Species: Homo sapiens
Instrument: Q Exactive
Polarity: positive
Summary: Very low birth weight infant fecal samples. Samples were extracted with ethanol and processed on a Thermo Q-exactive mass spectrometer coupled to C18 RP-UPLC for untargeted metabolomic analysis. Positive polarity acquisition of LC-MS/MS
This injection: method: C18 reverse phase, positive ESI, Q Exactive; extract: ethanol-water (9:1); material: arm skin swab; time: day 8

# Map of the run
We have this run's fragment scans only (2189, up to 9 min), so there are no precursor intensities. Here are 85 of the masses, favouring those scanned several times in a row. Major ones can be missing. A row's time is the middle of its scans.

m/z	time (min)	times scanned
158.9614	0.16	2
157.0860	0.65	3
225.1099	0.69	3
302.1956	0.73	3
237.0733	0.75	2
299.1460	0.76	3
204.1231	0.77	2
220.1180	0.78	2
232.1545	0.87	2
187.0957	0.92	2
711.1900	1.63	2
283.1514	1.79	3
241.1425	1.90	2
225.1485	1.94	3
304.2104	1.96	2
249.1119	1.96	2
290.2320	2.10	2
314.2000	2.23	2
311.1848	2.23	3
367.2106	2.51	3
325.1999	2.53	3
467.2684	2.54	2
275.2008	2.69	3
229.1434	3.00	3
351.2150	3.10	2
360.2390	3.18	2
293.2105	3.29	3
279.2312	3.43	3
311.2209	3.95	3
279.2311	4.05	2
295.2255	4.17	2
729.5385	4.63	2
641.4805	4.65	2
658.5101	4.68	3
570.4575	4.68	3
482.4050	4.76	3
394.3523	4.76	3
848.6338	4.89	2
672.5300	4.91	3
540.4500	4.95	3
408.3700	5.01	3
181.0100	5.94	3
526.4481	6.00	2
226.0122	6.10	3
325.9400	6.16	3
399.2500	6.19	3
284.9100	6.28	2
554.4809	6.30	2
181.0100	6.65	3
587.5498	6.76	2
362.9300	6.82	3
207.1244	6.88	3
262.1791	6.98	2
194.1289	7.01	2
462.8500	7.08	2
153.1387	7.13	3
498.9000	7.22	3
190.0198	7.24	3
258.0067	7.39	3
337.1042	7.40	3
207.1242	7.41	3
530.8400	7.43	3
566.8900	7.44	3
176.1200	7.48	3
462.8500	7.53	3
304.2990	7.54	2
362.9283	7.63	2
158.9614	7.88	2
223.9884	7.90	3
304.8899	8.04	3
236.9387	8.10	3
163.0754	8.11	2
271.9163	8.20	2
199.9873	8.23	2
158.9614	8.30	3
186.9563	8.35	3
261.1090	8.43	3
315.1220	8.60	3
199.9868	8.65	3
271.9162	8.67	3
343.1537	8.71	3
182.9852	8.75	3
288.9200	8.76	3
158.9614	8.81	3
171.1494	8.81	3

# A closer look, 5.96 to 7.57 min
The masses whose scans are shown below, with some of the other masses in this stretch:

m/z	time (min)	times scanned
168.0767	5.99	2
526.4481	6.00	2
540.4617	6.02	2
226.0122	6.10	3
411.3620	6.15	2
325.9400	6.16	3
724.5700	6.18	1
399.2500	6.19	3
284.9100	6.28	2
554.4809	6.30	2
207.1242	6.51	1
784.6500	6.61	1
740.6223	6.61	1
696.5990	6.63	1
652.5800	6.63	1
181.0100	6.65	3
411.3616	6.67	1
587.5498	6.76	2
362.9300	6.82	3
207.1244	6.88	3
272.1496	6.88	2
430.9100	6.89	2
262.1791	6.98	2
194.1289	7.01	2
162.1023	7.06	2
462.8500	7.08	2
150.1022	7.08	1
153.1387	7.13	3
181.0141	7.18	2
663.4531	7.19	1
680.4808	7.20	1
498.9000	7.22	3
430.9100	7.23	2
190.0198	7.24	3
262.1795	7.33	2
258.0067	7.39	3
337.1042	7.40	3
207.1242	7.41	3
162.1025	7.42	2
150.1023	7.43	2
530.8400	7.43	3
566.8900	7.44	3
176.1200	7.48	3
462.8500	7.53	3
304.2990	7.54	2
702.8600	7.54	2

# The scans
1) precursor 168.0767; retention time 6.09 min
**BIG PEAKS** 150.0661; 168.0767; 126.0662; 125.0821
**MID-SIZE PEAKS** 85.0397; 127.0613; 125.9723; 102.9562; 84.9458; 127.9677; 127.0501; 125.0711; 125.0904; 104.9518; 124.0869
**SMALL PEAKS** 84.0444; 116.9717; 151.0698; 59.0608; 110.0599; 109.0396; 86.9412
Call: Likely formula C7H9N3O2 ([M+H]+, ion C7H10N3O2+).
Annotated peaks: 59.0608: C2H7N2+; 84.0444: C4H6NO+; 85.0397: C3H5N2O+; 110.0599: C6H8NO+; 124.0869: C6H10N3+; 125.0711: C6H9N2O+; 126.0662: C5H8N3O+; 127.0501: C5H7N2O2+; 150.0661: C7H8N3O+; 168.0767: C7H10N3O2+ precursor
Structure candidates for C7H9N3O2 [M+H]+, most likely first: N-(6-methoxypyrimidin-4-yl)acetamide, COc1cc(NC(C)=O)ncn1: 6%; CC(=O)c1c(N)nc(C)[nH]c1=O (in silico): 4%; N-(2-methyl-6-oxo-1H-pyrimidin-4-yl)acetamide, CC(=O)Nc1cc(=O)[nH]c(C)n1 (in silico): 3%; not listed: 87%

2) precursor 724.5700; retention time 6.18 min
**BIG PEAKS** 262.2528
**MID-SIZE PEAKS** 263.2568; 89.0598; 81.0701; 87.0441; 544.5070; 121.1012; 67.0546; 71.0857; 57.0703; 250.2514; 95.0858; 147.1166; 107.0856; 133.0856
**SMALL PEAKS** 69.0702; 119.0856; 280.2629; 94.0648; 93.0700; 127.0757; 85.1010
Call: Level 3: C42H77NO8 | [M+H]+ | HexCer 18:2;O2/18:1 or isomer. Belongs to hexosylceramide.
Annotated peaks: 93.0700: C7H9+; 94.0648: C6H8N+; 95.0858: C7H11+; 107.0856: C8H11+; 119.0856: C9H11+; 147.1166: C11H15+; 250.2514: C17H32N+; 262.2528: C18H32N+; 280.2629: C18H34NO+; 544.5070: C36H66NO2+

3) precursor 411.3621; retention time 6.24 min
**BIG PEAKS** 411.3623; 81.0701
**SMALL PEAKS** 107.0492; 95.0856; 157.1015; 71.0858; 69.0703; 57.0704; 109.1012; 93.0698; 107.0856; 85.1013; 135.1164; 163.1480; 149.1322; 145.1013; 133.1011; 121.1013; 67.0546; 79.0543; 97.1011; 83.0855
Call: Ion formula C29H47O+; adduct and structure open. Likely class: Steroids and steroid derivatives.
Annotated peaks: 57.0704: C4H9+; 67.0546: C5H7+; 69.0703: C5H9+; 71.0858: C5H11+; 79.0543: C6H7+; 81.0701: C6H9+; 83.0855: C6H11+; 85.1013: C6H13+; 93.0698: C7H9+; 95.0856: C7H11+; 97.1011: C7H13+; 107.0492: C7H7O+; 107.0856: C8H11+; 109.1012: C8H13+; 133.1011: C10H13+; 135.1164: C10H15+; 145.1013: C11H13+; 149.1322: C11H17+; 157.1015: C12H13+; 163.1480: C12H19+; 411.3623: C29H47O+ precursor

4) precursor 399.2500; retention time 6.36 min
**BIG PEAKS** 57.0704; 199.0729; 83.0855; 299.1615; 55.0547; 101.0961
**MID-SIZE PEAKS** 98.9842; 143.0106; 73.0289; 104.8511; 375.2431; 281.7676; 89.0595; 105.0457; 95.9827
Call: Tri(butoxyethyl)phosphate, CCCCOCCOP(=O)(OCCOCCCC)OCCOCCCC; C18H39O7P, [M+H]+. No standard was run. Likely class: Organic phosphoric acids and derivatives.
Annotated peaks: 55.0547: C4H7+; 57.0704: C4H9+ (piece *CCCC); 73.0289: C3H5O2+; 83.0855: C6H11+; 89.0595: C4H9O2+; 98.9842: H4O4P+; 101.0961: C6H13O+ (piece *CCOCCCC); 143.0106: C2H8O5P+; 199.0729: C6H16O5P+; 299.1615: C12H28O6P+ (piece *OP(=O)(OCCOCCCC)OCCOCCCC)
Structure candidates for C18H39O7P [M+H]+, most likely first: Tri(butoxyethyl)phosphate, CCCCOCCOP(=O)(OCCOCCCC)OCCOCCCC: 96%; not listed: 4%

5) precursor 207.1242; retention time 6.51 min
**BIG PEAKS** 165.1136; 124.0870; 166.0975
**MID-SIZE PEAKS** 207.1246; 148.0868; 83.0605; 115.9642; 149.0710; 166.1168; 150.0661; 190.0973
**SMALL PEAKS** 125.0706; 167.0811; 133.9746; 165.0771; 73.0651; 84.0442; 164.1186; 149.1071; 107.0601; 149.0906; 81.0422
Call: Likely formula C10H14N4O ([M+H]+, ion C10H15N4O+).
Annotated peaks: 83.0605: C4H7N2+; 124.0870: C6H10N3+; 148.0868: C8H10N3+; 149.0710: C8H9N2O+; 150.0661: C7H8N3O+; 165.1136: C8H13N4+; 166.0975: C8H12N3O+; 190.0973: C10H12N3O+; 207.1246: C10H15N4O+ precursor

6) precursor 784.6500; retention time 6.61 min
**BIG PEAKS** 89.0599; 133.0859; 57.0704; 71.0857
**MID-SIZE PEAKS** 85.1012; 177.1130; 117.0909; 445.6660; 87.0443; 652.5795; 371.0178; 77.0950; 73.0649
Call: Likely formula C42H86O11 ([M+NH4]+, ion C42H90NO11+).
Annotated peaks: 57.0704: C4H9+; 71.0857: C5H11+; 73.0649: C4H9O+; 85.1012: C6H13+; 87.0443: C4H7O2+; 117.0909: C6H13O2+
Structure candidates for C42H86O11 [M+NH4]+, most likely first: CCCCCCCCCCCCCCCCCCCCCCOCCOCCOCCOCCOCCOCCOCCOCCOCCOCCO: 43%; CCCCCCCCCCCCCCCCCCCCOCC(C)OCC(C)OCCOCCOCCOCCOCCOCCOCCOCCO (in silico): 3%; not listed: 54%

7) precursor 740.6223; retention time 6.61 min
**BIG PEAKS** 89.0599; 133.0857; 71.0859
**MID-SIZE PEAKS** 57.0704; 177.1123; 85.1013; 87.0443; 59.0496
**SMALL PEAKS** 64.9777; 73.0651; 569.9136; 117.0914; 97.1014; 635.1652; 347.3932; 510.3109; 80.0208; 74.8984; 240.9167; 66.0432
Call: Likely formula C40H82O10 ([M+NH4]+, ion C40H86NO10+).
Annotated peaks: 57.0704: C4H9+; 59.0496: C3H7O+; 71.0859: C5H11+; 73.0651: C4H9O+; 85.1013: C6H13+; 87.0443: C4H7O2+
Structure candidates for C40H82O10 [M+NH4]+, most likely first: CCCCCCCCCCCCCCCCCCCCCCOCCOCCOCCOCCOCCOCCOCCOCCOCCO (in silico): 16%; not listed: 84%

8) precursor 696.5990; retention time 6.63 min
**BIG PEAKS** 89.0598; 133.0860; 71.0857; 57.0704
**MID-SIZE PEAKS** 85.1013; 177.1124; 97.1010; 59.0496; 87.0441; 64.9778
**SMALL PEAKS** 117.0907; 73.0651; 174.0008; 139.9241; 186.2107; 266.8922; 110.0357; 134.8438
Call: Likely formula C38H78O9 ([M+NH4]+, ion C38H82NO9+). Likely class: Organooxygen compounds.
Annotated peaks: 57.0704: C4H9+; 59.0496: C3H7O+; 71.0857: C5H11+; 73.0651: C4H9O+; 85.1013: C6H13+; 87.0441: C4H7O2+; 97.1010: C7H13+; 117.0907: C6H13O2+
Structure candidates for C38H78O9 [M+NH4]+, most likely first: CCCCCCCCCCCCCCCCCCCCCCOCCOCCOCCOCCOCCOCCOCCOCCO (in silico): 18%; not listed: 82%

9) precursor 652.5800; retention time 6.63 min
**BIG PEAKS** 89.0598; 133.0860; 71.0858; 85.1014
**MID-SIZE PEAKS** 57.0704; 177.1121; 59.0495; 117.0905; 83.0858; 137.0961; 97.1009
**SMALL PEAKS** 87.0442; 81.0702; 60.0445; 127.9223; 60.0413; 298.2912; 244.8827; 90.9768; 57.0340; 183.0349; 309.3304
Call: Fragments with one fitting formula: 97.1009 C7H13+, 89.0598 C4H9O2+, 85.1014 C6H13+, 83.0858 C6H11+, 71.0858 C5H11+, 59.0495 C3H7O+, 57.0704 C4H9+. Possible markers: 89.0598 (polyethylene glycol unit).

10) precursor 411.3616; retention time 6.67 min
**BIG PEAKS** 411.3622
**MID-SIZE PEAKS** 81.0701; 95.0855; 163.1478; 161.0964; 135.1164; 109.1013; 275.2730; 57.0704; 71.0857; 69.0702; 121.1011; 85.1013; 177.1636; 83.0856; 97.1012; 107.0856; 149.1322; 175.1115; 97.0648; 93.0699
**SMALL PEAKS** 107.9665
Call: Likely formula C29H46O ([M+H]+, ion C29H47O+). Likely class: Steroids and steroid derivatives.
Annotated peaks: 57.0704: C4H9+; 69.0702: C5H9+; 71.0857: C5H11+; 81.0701: C6H9+; 83.0856: C6H11+; 85.1013: C6H13+; 93.0699: C7H9+; 95.0855: C7H11+; 97.0648: C6H9O+; 97.1012: C7H13+; 107.0856: C8H11+; 109.1013: C8H13+; 135.1164: C10H15+; 149.1322: C11H17+; 161.0964: C11H13O+; 163.1478: C12H19+; 175.1115: C12H15O+; 177.1636: C13H21+; 275.2730: C20H35+; 411.3622: C29H47O+ precursor
Structure candidates for C29H46O [M+H]+, most likely first: Stigmasta-4,6-dien-3-one, CCC(CCC(C)C1CCC2C3C=CC4=CC(=O)CCC4(C)C3CCC12C)C(C)C: 28%; Stigmasta-3,5-dien-7-one, CCC(CCC(C)C1CCC2C3C(=O)C=C4C=CCCC4(C)C3CCC12C)C(C)C: 8%; 2,4-Methylene cholesterol, C=C1CC2(C)C(=CCC3C2CCC2(C)C(C(C)CCCC(C)C)CCC32)C(=C)C1O: 3%; not listed: 61%

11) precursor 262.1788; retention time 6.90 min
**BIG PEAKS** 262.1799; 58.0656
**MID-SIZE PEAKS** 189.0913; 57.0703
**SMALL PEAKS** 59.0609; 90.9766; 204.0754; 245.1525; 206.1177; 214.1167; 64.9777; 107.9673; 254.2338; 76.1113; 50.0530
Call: Ion formula C16H24NO2+; adduct and structure open.
Annotated peaks: 57.0703: C4H9+; 58.0656: C3H8N+; 189.0913: C12H13O2+; 206.1177: C12H16NO2+; 245.1525: C16H21O2+; 262.1799: C16H24NO2+ precursor

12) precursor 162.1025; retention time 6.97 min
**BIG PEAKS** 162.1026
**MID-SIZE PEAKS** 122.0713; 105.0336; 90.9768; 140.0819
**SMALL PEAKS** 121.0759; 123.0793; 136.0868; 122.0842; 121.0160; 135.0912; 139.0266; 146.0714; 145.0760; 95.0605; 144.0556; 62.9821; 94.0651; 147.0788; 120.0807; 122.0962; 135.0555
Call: Ion formula C9H12N3+; adduct and structure open.
Annotated peaks: 94.0651: C6H8N+; 95.0605: C5H7N2+; 120.0807: C8H10N+; 121.0759: C7H9N2+; 122.0713: C6H8N3+; 122.0842: C7H10N2+•; 122.0962: C8H12N+; 135.0912: C8H11N2+; 136.0868: C7H10N3+; 145.0760: C9H9N2+; 146.0714: C8H8N3+; 162.1026: C9H12N3+ precursor

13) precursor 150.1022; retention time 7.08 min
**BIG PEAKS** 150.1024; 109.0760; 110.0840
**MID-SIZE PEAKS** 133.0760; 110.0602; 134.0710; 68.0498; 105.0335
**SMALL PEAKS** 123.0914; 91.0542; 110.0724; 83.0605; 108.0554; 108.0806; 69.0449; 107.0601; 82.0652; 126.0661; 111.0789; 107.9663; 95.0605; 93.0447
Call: Ion formula C8H12N3+; adduct and structure open.
Annotated peaks: 68.0498: C4H6N+; 69.0449: C3H5N2+; 82.0652: C5H8N+; 83.0605: C4H7N2+; 91.0542: C7H7+; 107.0601: C6H7N2+; 108.0554: C5H6N3+; 108.0806: C7H10N+; 109.0760: C6H9N2+; 110.0724: C5H8N3+; 133.0760: C8H9N2+; 134.0710: C7H8N3+; 150.1024: C8H12N3+ precursor

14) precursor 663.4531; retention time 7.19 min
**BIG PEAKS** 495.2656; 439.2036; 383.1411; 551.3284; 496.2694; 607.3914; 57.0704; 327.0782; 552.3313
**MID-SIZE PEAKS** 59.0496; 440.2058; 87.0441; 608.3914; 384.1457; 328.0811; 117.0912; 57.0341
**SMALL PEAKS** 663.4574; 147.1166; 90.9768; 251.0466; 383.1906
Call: C42H63O4P, [M+H]+: Tris(2,4-di-tert-butylphenyl)phosphate or an isomer (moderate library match). CC(C)(C)c1ccc(OP(=O)(Oc2ccc(C(C)(C)C)cc2C(C)(C)C)Oc2ccc(C(C)(C)C)cc2C(C)(C)C)c(C(C)(C)C)c1. Class: Organic acids and derivatives > Organic phosphoric acids and derivatives.
Annotated peaks: 327.0782: C18H16O4P+; 383.1411: C22H24O4P+; 439.2036: C26H32O4P+; 495.2656: C30H40O4P+; 551.3284: C34H48O4P+; 607.3914: C38H56O4P+; 663.4574: C42H64O4P+ precursor

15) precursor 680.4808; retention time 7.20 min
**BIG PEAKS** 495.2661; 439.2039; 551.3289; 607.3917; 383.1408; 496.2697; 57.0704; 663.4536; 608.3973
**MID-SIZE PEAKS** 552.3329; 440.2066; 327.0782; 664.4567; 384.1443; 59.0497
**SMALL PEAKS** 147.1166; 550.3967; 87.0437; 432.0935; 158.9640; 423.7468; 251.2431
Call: Appears at about the same time as scan 14, and the two masses fit one molecule, C42H63O4P, as [M+H]+ there and [M+NH4]+ here. [M+NH4]+ of C42H63O4P, probably Tris(2,4-di-tert-butylphenyl)phosphate, CC(C)(C)c1ccc(OP(=O)(Oc2ccc(C(C)(C)C)cc2C(C)(C)C)Oc2ccc(C(C)(C)C)cc2C(C)(C)C)c(C(C)(C)C)c1. Likely class: Organic phosphoric acids and derivatives.
Annotated peaks: 57.0704: C4H9+ (piece *C(C)(C)C); 59.0497: C3H7O+; 327.0782: C18H16O4P+; 383.1408: C22H24O4P+; 439.2039: C26H32O4P+; 495.2661: C30H40O4P+; 551.3289: C34H48O4P+; 607.3917: C38H56O4P+; 663.4536: C42H64O4P+
Structure candidates for C42H63O4P [M+NH4]+, most likely first: Tris(2,4-di-tert-butylphenyl)phosphate, CC(C)(C)c1ccc(OP(=O)(Oc2ccc(C(C)(C)C)cc2C(C)(C)C)Oc2ccc(C(C)(C)C)cc2C(C)(C)C)c(C(C)(C)C)c1: 86%; not listed: 14%

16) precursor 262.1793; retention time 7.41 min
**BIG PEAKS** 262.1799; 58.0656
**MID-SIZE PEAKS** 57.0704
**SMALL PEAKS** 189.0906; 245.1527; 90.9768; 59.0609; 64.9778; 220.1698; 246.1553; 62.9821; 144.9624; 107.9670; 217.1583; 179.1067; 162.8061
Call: Ion formula C16H24NO2+; adduct and structure open.
Annotated peaks: 57.0704: C4H9+; 58.0656: C3H8N+; 179.1067: C11H15O2+; 189.0906: C12H13O2+; 217.1583: C15H21O+; 220.1698: C14H22NO+; 245.1527: C16H21O2+; 262.1799: C16H24NO2+ precursor

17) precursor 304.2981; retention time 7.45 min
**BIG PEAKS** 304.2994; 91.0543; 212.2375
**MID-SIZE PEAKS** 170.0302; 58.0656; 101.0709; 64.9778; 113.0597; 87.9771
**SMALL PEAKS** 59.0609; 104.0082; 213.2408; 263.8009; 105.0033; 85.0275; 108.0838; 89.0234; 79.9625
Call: Benzododecinium, CCCCCCCCCCCC[N+](C)(C)Cc1ccccc1 or a close isomer (C21H38N, [M]+). Likely class: Benzene and substituted derivatives.
Annotated peaks: 58.0656: C3H8N+; 91.0543: C7H7+; 212.2375: C14H30N+; 304.2994: C21H38N+ precursor

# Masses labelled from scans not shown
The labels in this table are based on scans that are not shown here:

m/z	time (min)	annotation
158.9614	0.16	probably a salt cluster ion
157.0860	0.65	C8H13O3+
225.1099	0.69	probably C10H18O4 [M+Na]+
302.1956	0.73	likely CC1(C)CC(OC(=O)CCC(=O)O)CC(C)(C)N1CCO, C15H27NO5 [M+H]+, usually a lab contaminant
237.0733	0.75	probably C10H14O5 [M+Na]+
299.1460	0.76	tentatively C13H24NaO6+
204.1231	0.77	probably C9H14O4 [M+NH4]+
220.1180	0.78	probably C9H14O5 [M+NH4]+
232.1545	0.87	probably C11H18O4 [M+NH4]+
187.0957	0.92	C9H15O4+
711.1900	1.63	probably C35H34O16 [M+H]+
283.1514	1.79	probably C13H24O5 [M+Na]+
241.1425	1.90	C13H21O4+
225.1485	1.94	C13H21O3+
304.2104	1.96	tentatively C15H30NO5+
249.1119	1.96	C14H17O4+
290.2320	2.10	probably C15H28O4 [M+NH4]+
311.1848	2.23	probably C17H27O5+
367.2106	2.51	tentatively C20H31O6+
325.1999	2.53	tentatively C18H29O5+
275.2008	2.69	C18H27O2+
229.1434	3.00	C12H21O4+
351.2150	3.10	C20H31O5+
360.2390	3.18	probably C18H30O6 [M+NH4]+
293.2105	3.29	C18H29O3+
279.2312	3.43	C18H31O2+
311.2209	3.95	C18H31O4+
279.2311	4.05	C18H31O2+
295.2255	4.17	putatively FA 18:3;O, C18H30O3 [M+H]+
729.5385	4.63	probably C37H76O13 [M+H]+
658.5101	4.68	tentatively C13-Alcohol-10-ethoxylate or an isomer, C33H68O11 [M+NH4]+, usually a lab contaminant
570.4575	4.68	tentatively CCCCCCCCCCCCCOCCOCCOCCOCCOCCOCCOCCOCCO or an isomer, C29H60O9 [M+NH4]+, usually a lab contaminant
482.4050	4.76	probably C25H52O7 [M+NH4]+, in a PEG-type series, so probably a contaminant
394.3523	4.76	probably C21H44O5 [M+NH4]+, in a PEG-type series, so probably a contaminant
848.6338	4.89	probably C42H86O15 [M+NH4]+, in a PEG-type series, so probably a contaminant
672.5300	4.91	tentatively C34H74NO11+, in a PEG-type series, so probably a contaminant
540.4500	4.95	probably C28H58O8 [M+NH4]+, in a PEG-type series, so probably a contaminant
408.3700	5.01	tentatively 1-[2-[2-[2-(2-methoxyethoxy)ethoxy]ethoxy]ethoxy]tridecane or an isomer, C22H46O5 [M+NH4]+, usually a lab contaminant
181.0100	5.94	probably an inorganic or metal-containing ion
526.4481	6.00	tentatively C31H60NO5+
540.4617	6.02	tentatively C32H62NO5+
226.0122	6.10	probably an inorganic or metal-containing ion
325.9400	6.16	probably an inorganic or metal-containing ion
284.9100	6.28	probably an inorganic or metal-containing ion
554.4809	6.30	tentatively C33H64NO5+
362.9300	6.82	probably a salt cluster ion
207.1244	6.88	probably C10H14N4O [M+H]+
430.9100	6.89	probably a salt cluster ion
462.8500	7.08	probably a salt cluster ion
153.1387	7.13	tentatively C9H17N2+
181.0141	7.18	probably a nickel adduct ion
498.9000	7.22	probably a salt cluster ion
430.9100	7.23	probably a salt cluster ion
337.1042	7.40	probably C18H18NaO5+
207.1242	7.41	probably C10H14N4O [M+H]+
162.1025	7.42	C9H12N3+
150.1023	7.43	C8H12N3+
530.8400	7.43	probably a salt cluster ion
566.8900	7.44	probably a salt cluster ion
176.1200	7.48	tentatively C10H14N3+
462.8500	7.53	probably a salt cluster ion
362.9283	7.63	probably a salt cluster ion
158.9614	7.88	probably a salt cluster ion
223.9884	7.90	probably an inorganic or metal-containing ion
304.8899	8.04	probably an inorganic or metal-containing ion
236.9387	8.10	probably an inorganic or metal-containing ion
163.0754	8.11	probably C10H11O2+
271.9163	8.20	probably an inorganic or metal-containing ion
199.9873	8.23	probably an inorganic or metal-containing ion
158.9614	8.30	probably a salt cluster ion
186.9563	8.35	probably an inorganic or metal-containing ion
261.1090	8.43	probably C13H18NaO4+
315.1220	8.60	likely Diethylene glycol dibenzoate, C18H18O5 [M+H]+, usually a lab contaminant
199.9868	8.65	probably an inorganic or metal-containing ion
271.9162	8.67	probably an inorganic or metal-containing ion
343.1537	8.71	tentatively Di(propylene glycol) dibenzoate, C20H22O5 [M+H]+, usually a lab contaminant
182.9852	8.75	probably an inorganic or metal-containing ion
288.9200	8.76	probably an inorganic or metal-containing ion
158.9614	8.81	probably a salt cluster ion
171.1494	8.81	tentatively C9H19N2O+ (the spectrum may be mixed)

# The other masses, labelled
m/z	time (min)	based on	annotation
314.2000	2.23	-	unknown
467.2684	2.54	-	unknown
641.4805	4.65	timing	probably [M+H]+ of the molecule that gives 658.5101 (tentatively C13-Alcohol-10-ethoxylate or an isomer), usually a lab contaminant
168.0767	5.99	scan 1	probably C7H9N3O2 [M+H]+
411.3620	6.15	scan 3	C29H47O+
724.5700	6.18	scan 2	tentatively HexCer 18:2;O2/18:1 or an isomer, C42H77NO8 [M+H]+
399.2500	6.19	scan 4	Tri(butoxyethyl)phosphate, C18H39O7P [M+H]+, usually a lab contaminant
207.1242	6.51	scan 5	probably C10H14N4O [M+H]+
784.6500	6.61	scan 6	probably C42H86O11 [M+NH4]+
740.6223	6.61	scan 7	probably C40H82O10 [M+NH4]+
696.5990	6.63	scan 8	probably C38H78O9 [M+NH4]+
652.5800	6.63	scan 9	unknown
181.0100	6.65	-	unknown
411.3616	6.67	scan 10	probably C29H46O [M+H]+
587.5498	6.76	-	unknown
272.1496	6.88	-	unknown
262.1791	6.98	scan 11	C16H24NO2+
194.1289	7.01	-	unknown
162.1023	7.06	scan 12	C9H12N3+
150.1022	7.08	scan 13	C8H12N3+
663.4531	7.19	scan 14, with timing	probably [M+H]+ of the molecule that gives 680.4808 (likely Tris(2,4-di-tert-butylphenyl)phosphate), usually a lab contaminant
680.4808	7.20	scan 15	likely Tris(2,4-di-tert-butylphenyl)phosphate, C42H63O4P [M+NH4]+, usually a lab contaminant
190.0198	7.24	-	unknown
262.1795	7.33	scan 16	C16H24NO2+
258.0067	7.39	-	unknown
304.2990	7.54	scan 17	Benzododecinium or an isomer, C21H38N [M]+, usually a lab contaminant
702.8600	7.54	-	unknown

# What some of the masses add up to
- At 4.68 min, 2 masses probably come from one molecule, tentatively C13-Alcohol-10-ethoxylate or an isomer (C33H68O11), usually a lab contaminant: 658.5101 [M+NH4]+ and 641.4805 [M+H]+.
- At 7.20 min, 2 masses probably come from one molecule, likely Tris(2,4-di-tert-butylphenyl)phosphate (C42H63O4P), usually a lab contaminant: 680.4808 [M+NH4]+ and 663.4531 [M+H]+.